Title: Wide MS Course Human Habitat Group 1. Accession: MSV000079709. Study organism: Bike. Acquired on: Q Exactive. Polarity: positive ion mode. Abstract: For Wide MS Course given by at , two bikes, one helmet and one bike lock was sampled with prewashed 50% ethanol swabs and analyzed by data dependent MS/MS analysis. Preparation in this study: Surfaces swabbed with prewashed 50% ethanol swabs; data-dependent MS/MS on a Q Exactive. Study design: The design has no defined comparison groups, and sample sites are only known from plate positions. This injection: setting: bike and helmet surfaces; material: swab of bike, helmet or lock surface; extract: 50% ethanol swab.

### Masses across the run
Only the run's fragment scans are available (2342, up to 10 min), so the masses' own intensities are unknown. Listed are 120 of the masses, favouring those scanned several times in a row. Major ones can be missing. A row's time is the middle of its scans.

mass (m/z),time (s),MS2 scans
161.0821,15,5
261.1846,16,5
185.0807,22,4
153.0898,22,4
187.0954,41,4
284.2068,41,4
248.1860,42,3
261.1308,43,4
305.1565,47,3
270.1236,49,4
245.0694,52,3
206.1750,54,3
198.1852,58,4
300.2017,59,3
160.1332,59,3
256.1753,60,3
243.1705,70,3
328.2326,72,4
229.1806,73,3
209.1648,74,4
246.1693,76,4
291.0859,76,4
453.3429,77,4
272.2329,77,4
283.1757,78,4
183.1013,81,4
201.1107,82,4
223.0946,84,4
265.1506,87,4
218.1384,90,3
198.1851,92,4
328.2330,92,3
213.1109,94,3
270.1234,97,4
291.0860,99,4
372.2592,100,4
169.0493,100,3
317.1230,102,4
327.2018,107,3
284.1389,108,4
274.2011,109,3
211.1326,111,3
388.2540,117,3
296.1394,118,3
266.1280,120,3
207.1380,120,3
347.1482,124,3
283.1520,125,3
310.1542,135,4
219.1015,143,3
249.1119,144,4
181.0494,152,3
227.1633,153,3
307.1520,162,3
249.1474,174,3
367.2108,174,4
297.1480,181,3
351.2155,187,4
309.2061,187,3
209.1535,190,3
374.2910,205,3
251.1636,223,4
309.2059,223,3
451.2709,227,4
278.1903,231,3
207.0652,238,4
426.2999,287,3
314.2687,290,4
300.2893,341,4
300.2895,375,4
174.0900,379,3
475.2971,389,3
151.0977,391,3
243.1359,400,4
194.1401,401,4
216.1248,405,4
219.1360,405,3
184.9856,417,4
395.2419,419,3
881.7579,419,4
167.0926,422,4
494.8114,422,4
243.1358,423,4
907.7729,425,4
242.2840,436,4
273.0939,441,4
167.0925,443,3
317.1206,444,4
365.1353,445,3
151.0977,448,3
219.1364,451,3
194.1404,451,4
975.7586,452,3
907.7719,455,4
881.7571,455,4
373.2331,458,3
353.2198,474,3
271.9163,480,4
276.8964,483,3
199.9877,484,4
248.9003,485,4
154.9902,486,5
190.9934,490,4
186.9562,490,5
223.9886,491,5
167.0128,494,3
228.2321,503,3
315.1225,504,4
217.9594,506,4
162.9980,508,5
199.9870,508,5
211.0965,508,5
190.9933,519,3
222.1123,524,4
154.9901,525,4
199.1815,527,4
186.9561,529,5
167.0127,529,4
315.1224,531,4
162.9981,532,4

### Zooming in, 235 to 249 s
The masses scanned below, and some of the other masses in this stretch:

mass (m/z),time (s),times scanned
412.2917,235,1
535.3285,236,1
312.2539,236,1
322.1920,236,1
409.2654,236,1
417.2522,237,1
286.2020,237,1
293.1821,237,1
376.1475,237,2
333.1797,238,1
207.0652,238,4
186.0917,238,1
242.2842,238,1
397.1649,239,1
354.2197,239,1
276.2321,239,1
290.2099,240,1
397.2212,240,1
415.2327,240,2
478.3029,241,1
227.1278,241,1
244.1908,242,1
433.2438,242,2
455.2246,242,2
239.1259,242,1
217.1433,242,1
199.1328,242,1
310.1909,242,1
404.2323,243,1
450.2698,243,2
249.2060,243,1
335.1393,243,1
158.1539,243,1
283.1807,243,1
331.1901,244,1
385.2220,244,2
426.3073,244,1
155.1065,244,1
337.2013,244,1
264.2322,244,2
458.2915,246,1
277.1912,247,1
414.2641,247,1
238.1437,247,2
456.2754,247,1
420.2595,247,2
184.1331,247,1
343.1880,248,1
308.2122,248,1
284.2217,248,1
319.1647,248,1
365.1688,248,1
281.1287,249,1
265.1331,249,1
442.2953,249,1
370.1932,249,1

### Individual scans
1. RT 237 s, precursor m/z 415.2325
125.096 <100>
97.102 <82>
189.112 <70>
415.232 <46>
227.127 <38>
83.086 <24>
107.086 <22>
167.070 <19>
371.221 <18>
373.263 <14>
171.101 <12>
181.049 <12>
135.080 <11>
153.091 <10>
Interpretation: The ion is C21H35O8+. Confidence 0.94.
Annotated peaks:
415.232: precursor
227.127: C12H19O4+
189.112: C9H17O4+
181.049: C9H9O4+
171.101: C9H15O3+
167.070: C9H11O3+
153.091: C9H13O2+
135.080: C9H11O+
125.096: C8H13O+
107.086: C8H11+
97.102: C7H13+
83.086: C6H11+

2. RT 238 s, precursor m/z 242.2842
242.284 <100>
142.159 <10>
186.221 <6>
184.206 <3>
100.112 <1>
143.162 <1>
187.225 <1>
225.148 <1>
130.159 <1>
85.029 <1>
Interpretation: C16H36N, seen as [M]+; assigned to Tetrabutylammonium, CCCC[N+](CCCC)(CCCC)CCCC. Confidence 0.96. Class: Organonitrogen compounds.
Annotated peaks:
242.284: precursor
186.221: C12H28N+ (loss of C4H8)
184.206: C12H26N+ (loss of C4H10)
142.159: C9H20N+
130.159: C8H20N+
100.112: C6H14N+
Candidates for C16H36N [M]+, with the chance of each:
Tetrabutylammonium, CCCC[N+](CCCC)(CCCC)CCCC (96%)
other (4%)

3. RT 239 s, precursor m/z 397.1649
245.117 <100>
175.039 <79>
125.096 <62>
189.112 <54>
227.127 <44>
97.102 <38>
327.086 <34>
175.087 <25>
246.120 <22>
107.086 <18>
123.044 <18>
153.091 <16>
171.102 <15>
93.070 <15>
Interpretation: Low-mass fragments fit 171.102 C9H15O3+, 125.096 C8H13O+, 123.044 C7H7O2+, 107.086 C8H11+, 97.102 C7H13+, 93.070 C7H9+.

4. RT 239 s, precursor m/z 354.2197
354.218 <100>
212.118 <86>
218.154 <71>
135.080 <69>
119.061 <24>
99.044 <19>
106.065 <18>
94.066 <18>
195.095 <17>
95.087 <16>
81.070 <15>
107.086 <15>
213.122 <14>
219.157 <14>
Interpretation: Low-mass fragments fit 135.080 C9H11O+, 119.061 C7H7N2+, 107.086 C8H11+, 106.065 C7H8N+, 99.044 C5H7O2+, 94.066 C6H8N+, 81.070 C6H9+.

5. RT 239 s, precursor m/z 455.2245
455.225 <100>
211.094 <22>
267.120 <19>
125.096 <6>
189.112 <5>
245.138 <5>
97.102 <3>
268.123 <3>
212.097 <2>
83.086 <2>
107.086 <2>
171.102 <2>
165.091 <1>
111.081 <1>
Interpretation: Tentative composition C21H36NaO9+.
Annotated peaks:
455.225: precursor
267.120: C12H20NaO5+
245.138: C12H21O5+
211.094: C9H16NaO4+
189.112: C9H17O4+
171.102: C9H15O3+
165.091: C10H13O2+
125.096: C8H13O+
111.081: C7H11O+
107.086: C8H11+
97.102: C7H13+
83.086: C6H11+

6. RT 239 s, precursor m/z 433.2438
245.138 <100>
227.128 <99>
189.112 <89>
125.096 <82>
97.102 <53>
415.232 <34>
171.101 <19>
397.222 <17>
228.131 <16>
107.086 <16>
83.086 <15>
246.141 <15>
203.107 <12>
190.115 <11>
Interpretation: Tentative composition C21H37O9+.
Annotated peaks:
415.232: C21H35O8+ (loss of H2O)
397.222: C21H33O7+ (loss of 2 H2O)
245.138: C12H21O5+
227.128: C12H19O4+
203.107: C13H15O2+
189.112: C9H17O4+
171.101: C9H15O3+
125.096: C8H13O+
107.086: C8H11+
97.102: C7H13+
83.086: C6H11+

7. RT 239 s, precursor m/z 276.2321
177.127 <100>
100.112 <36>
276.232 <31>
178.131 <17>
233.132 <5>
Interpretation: Likely formula C18H29NO ([M+H]+, ion C18H30NO+). Confidence 0.98.
Annotated peaks:
276.232: precursor
177.127: C12H17O+ (loss of C6H13N)
100.112: C6H14N+
Candidates for C18H29NO [M+H]+, with the chance of each:
4-tert-butyl-2-[(cyclohexylamino)methyl]-6-methylphenol, Cc1cc(C(C)(C)C)cc(CNC2CCCCC2)c1O (35%)
Cc1cc(CNC2CCCCC2)c(O)c(C(C)(C)C)c1 (in silico) (3%)
other (62%)

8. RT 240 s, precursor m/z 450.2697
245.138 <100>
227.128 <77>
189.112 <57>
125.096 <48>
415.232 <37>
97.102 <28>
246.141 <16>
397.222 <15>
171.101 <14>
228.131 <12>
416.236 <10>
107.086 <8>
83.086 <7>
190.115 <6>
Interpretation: Tentative composition C21H40NO9+.
Annotated peaks:
415.232: C21H35O8+ (loss of H2O + NH3)
397.222: C21H33O7+ (loss of 2 H2O + NH3)
245.138: C12H21O5+
227.128: C12H19O4+
189.112: C9H17O4+
171.101: C9H15O3+
125.096: C8H13O+
107.086: C8H11+
97.102: C7H13+
83.086: C6H11+

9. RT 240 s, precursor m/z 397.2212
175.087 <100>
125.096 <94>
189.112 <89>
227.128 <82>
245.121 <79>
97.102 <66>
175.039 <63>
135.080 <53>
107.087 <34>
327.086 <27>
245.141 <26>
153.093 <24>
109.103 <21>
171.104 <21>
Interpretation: Low-mass fragments fit 135.080 C9H11O+, 125.096 C8H13O+, 97.102 C7H13+.

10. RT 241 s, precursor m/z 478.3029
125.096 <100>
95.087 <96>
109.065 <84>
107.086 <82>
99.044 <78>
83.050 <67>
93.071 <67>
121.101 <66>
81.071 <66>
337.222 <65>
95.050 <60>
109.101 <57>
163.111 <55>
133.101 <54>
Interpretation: Tentative composition C23H44NO9+.

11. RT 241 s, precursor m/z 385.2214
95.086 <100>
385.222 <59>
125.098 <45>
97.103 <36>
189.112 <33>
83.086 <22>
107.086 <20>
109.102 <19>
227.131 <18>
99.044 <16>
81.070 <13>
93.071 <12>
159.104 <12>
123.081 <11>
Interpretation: Tentative composition C20H33O7+. Another ion of the same compound would help confirm this. Confidence 0.85.
Annotated peaks:
385.222: precursor
189.112: C9H17O4+
123.081: C8H11O+
109.102: C8H13+
107.086: C8H11+
99.044: C5H7O2+
95.086: C7H11+
83.086: C6H11+
81.070: C6H9+

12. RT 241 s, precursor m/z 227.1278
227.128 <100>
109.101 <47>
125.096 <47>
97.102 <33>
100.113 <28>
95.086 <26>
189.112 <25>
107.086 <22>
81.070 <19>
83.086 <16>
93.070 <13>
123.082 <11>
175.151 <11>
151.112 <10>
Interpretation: The ion is C12H19O4+. Possibly formed in the source. Confidence 0.99.
Annotated peaks:
227.128: precursor
189.112: C9H17O4+ (loss of C3H2)
151.112: C10H15O+ (loss of C2H4O3)
125.096: C8H13O+
109.101: C8H13+
107.086: C8H11+
97.102: C7H13+
95.086: C7H11+
93.070: C7H9+
83.086: C6H11+
81.070: C6H9+

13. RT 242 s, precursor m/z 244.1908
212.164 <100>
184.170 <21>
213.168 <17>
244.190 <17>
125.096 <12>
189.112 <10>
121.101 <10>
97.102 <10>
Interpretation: Likely formula C13H25NO3 ([M+H]+, ion C13H26NO3+). Confidence 0.97. Class: Fatty Acyls.
Annotated peaks:
244.190: precursor
212.164: C12H22NO2+ (loss of CH4O)
184.170: C11H22NO+ (loss of C2H4O2)
125.096: C8H13O+
97.102: C7H13+
Candidates for C13H25NO3 [M+H]+, with the chance of each:
methyl 10-(dimethylamino)-10-oxodecanoate, COC(=O)CCCCCCCCC(=O)N(C)C (24%)
CN(C)C(=O)CCCCCCCCCC(=O)O (in silico) (3%)
other (73%)

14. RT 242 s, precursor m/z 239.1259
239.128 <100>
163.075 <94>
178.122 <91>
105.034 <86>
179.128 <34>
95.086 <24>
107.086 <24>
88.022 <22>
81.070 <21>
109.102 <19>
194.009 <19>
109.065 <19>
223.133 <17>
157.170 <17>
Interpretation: Low-mass fragments fit 109.102 C8H13+, 95.086 C7H11+, 81.070 C6H9+.

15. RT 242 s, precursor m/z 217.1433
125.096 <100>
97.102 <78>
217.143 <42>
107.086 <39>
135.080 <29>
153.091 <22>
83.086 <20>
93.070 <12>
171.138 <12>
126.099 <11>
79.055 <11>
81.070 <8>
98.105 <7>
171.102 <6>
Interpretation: [M+H]+ of C11H20O4; best candidate, uncertain: azelaic acid monoethyl ester, CCOC(=O)CCCCCCCC(=O)O. Confidence 0.55.
Annotated peaks:
217.143: precursor
171.138: C10H19O2+ (loss of CH2O2)
171.102: C9H15O3+ (loss of C2H6O)
153.091: C9H13O2+
135.080: C9H11O+
125.096: C8H13O+ (loss of C3H8O3)
107.086: C8H11+
97.102: C7H13+
93.070: C7H9+
83.086: C6H11+
81.070: C6H9+
79.055: C6H7+
Candidates for C11H20O4 [M+H]+, with the chance of each:
azelaic acid monoethyl ester, CCOC(=O)CCCCCCCC(=O)O (55%)
Undecanedioic acid, O=C(O)CCCCCCCCCC(=O)O (3%)
other (42%)

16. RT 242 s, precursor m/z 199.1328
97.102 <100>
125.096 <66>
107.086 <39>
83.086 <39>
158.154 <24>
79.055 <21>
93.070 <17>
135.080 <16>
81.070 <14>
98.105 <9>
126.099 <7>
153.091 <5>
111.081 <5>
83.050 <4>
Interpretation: Comes out with scan 15, and together they fit one molecule, C11H20O4, as [M+H]+ there and [M+H-H2O]+ here. So this ion is probably C11H19O3+.
Annotated peaks:
153.091: C9H13O2+ (loss of C2H6O)
135.080: C9H11O+
125.096: C8H13O+ (loss of C3H6O2)
111.081: C7H11O+ (loss of C4H8O2)
107.086: C8H11+ (loss of C3H8O3)
97.102: C7H13+
93.070: C7H9+
83.086: C6H11+
83.050: C5H7O+
81.070: C6H9+
79.055: C6H7+
Candidates for C11H20O4 [M+H-H2O]+, with the chance of each:
azelaic acid monoethyl ester, CCOC(=O)CCCCCCCC(=O)O (30%)
other (70%)

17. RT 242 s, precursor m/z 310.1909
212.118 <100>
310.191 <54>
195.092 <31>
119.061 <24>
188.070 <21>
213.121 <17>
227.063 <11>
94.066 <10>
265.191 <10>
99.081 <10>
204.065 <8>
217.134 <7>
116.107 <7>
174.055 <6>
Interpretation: Likely formula C19H23N3O ([M+H]+, ion C19H24N3O+). Confidence 0.97. Class: Benzene and substituted derivatives.
Annotated peaks:
310.191: precursor
217.134: C13H17N2O+ (loss of C6H7N)
212.118: C13H14N3+ (loss of C6H10O)
195.092: C13H11N2+
119.061: C7H7N2+
116.107: C6H14NO+
99.081: C6H11O+
94.066: C6H8N+
Candidates for C19H23N3O [M+H]+, with the chance of each:
N-(N,N'-diphenylcarbamimidoyl)hexanamide, CCCCCC(=O)NC(=Nc1ccccc1)Nc1ccccc1 (10%)
other (90%)

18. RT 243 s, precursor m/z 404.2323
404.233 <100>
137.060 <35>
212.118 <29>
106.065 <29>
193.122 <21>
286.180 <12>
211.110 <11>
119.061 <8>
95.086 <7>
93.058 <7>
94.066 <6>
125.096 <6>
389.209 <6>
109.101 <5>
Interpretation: Low-mass fragments fit 125.096 C8H13O+, 119.061 C7H7N2+, 109.101 C8H13+, 106.065 C7H8N+, 95.086 C7H11+, 94.066 C6H8N+. Formula candidates: C17H34N5O4S+ 0.30.

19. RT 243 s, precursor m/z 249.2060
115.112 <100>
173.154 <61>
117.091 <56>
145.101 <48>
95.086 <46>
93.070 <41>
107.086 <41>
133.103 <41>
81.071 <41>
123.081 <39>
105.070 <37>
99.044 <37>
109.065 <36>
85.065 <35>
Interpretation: Likely formula C13H28O4 ([M+H]+, ion C13H29O4+).

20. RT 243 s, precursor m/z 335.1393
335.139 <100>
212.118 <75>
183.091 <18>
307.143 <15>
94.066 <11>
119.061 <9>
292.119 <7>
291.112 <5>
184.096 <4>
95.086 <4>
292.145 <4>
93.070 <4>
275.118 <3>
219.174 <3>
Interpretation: Low-mass fragments fit 119.061 C7H7N2+, 95.086 C7H11+, 94.066 C6H8N+.

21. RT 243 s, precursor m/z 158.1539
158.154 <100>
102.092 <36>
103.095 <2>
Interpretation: Likely formula C9H19NO ([M+H]+, ion C9H20NO+). Confidence 0.99.
Annotated peaks:
158.154: precursor
102.092: C5H12NO+ (loss of C4H8)
Candidates for C9H19NO [M+H]+, with the chance of each:
N-(2-methylpropyl)pentanamide, CCCCC(=O)NCC(C)C (6%)
N,N-dibutylformamide, CCCCN(C=O)CCCC (3%)
3-methyl-N-(2-methylpropyl)butanamide, CC(C)CNC(=O)CC(C)C (3%)
other (88%)

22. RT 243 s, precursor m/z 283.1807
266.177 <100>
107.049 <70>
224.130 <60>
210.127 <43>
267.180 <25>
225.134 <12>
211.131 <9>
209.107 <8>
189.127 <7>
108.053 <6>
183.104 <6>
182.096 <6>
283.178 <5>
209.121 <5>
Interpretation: Formula candidates: C18H23N2O+ 0.86. The first would be C18H22N2O as [M+H]+. Assuming C18H23N2O+: fragment formulas: 210.127 C15H16N+, 209.107 C14H13N2+, 189.127 C13H17O+, 182.096 C13H12N+, 107.049 C7H7O+.

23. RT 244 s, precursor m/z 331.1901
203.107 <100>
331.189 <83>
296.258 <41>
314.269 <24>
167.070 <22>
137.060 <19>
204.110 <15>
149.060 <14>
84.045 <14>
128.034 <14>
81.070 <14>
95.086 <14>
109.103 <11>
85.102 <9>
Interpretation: The ion is C20H27O4+. Confidence 1.00.
Annotated peaks:
331.189: precursor
203.107: C13H15O2+
167.070: C9H11O3+
149.060: C9H9O2+
137.060: C8H9O2+
95.086: C7H11+
85.102: C6H13+
81.070: C6H9+

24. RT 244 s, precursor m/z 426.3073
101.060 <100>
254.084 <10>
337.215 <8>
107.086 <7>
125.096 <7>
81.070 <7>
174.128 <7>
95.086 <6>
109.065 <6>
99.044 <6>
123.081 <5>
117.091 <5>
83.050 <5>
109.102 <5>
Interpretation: Low-mass fragments fit 174.128 C12H16N+, 125.096 C8H13O+, 123.081 C8H11O+, 109.065 C7H9O+, 107.086 C8H11+, 101.060 C5H9O2+, 99.044 C5H7O2+, 95.086 C7H11+, 81.070 C6H9+.

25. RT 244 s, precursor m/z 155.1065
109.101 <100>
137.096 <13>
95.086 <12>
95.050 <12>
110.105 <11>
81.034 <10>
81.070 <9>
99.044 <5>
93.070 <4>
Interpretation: The ion is C9H15O2+. Possibly formed in the source. Confidence 1.00.
Annotated peaks:
137.096: C9H13O+ (loss of H2O)
109.101: C8H13+ (loss of CH2O2)
99.044: C5H7O2+ (loss of C4H8)
95.086: C7H11+ (loss of C2H4O2)
95.050: C6H7O+ (loss of C3H8O)
93.070: C7H9+ (loss of C2H6O2)
81.070: C6H9+ (loss of C3H6O2)
81.034: C5H5O+ (loss of C4H10O)

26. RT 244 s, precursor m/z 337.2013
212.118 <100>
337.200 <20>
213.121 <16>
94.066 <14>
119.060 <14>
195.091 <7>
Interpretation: Likely formula C20H24N4O ([M+H]+, ion C20H25N4O+). Confidence 0.79.
Annotated peaks:
337.200: precursor
212.118: C13H14N3+
195.091: C13H11N2+
119.060: C7H7N2+
94.066: C6H8N+
Candidates for C20H24N4O [M+H]+, with the chance of each:
O=C(NC(=Nc1ccccc1)Nc1ccccc1)NC1CCCCC1 (in silico) (19%)
other (81%)

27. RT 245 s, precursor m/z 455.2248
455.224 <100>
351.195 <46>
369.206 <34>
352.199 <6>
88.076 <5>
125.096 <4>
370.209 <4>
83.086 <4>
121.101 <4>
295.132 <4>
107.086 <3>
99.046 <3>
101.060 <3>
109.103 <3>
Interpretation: The ion is C21H36NaO9+. A better scan would help confirm this.

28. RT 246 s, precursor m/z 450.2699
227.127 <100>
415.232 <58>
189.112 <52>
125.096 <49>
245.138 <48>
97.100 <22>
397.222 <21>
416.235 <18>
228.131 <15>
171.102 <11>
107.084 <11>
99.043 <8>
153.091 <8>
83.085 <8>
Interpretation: Tentative composition C21H40NO9+.
Annotated peaks:
415.232: C21H35O8+ (loss of H2O + NH3)
397.222: C21H33O7+ (loss of 2 H2O + NH3)
245.138: C12H21O5+
227.127: C12H19O4+
189.112: C9H17O4+
171.102: C9H15O3+
153.091: C9H13O2+
125.096: C8H13O+

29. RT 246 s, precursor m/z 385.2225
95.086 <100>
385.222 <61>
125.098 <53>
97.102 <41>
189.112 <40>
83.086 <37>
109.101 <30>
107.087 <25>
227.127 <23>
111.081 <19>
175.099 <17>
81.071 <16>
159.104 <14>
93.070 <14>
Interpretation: Tentative composition C20H33O7+. Another ion of the same compound would help confirm this. Confidence 0.73.
Annotated peaks:
385.222: precursor
227.127: C12H19O4+
189.112: C9H17O4+
111.081: C7H11O+
109.101: C8H13+
97.102: C7H13+
95.086: C7H11+
93.070: C7H9+
83.086: C6H11+

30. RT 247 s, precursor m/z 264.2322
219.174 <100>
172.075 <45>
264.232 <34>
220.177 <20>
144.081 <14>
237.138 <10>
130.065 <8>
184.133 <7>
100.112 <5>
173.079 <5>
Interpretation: Tentative composition C17H30NO+. Confidence 0.77. Class: Benzene and substituted derivatives.
Annotated peaks:
264.232: precursor
219.174: C15H23O+ (loss of C2H7N)
100.112: C6H14N+

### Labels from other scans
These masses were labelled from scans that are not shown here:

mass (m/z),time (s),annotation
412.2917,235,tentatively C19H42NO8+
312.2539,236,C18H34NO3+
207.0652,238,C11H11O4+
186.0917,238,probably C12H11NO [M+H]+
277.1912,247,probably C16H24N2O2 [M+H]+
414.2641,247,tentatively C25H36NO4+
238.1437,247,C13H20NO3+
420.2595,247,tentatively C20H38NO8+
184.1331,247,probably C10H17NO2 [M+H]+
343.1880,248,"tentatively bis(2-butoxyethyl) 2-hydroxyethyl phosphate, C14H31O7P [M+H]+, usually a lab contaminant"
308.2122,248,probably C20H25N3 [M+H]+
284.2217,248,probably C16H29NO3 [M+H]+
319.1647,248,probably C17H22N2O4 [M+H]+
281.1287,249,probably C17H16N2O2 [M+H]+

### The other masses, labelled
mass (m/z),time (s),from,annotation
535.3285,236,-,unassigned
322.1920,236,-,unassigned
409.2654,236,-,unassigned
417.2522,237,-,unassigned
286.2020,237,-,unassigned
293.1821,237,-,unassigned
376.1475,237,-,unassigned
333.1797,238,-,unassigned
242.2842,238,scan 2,"Tetrabutylammonium, C16H36N [M]+, usually a lab contaminant"
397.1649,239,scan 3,unassigned
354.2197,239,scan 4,unassigned
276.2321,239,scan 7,probably C18H29NO [M+H]+
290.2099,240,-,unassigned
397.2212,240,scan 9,unassigned
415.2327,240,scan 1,C21H35O8+
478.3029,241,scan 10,tentatively C23H44NO9+
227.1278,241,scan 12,C12H19O4+
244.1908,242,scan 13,probably C13H25NO3 [M+H]+
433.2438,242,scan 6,tentatively C21H37O9+
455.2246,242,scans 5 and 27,tentatively C21H36NaO9+
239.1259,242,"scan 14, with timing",probably [M+Na]+ of the molecule that gives 217.1433 (tentatively azelaic acid monoethyl ester)
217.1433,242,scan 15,"tentatively azelaic acid monoethyl ester, C11H20O4 [M+H]+"
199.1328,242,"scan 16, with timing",probably [M+H-H2O]+ of the molecule that gives 217.1433 (tentatively azelaic acid monoethyl ester)
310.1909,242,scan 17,probably C19H23N3O [M+H]+
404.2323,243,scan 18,unassigned
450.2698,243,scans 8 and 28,tentatively C21H40NO9+
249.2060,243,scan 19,probably C13H28O4 [M+H]+
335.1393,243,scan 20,unassigned
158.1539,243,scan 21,probably C9H19NO [M+H]+
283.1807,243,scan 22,unassigned
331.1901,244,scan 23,C20H27O4+
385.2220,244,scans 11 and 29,tentatively C20H33O7+
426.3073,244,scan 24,unassigned
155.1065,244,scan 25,C9H15O2+
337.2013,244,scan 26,probably C20H24N4O [M+H]+
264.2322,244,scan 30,tentatively C17H30NO+
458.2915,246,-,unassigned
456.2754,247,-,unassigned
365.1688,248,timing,"probably [M+Na]+ of the molecule that gives 343.1880 (tentatively bis(2-butoxyethyl) 2-hydroxyethyl phosphate), usually a lab contaminant"
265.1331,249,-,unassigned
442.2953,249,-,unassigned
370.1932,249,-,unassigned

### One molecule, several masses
- At 242 s, 3 masses probably come from one molecule, tentatively azelaic acid monoethyl ester (C11H20O4): 217.1433 [M+H]+, 239.1259 [M+Na]+ and 199.1328 [M+H-H2O]+.
- At 248 s, 2 masses probably come from one molecule, tentatively bis(2-butoxyethyl) 2-hydroxyethyl phosphate (C14H31O7P), usually a lab contaminant: 343.1880 [M+H]+ and 365.1688 [M+Na]+.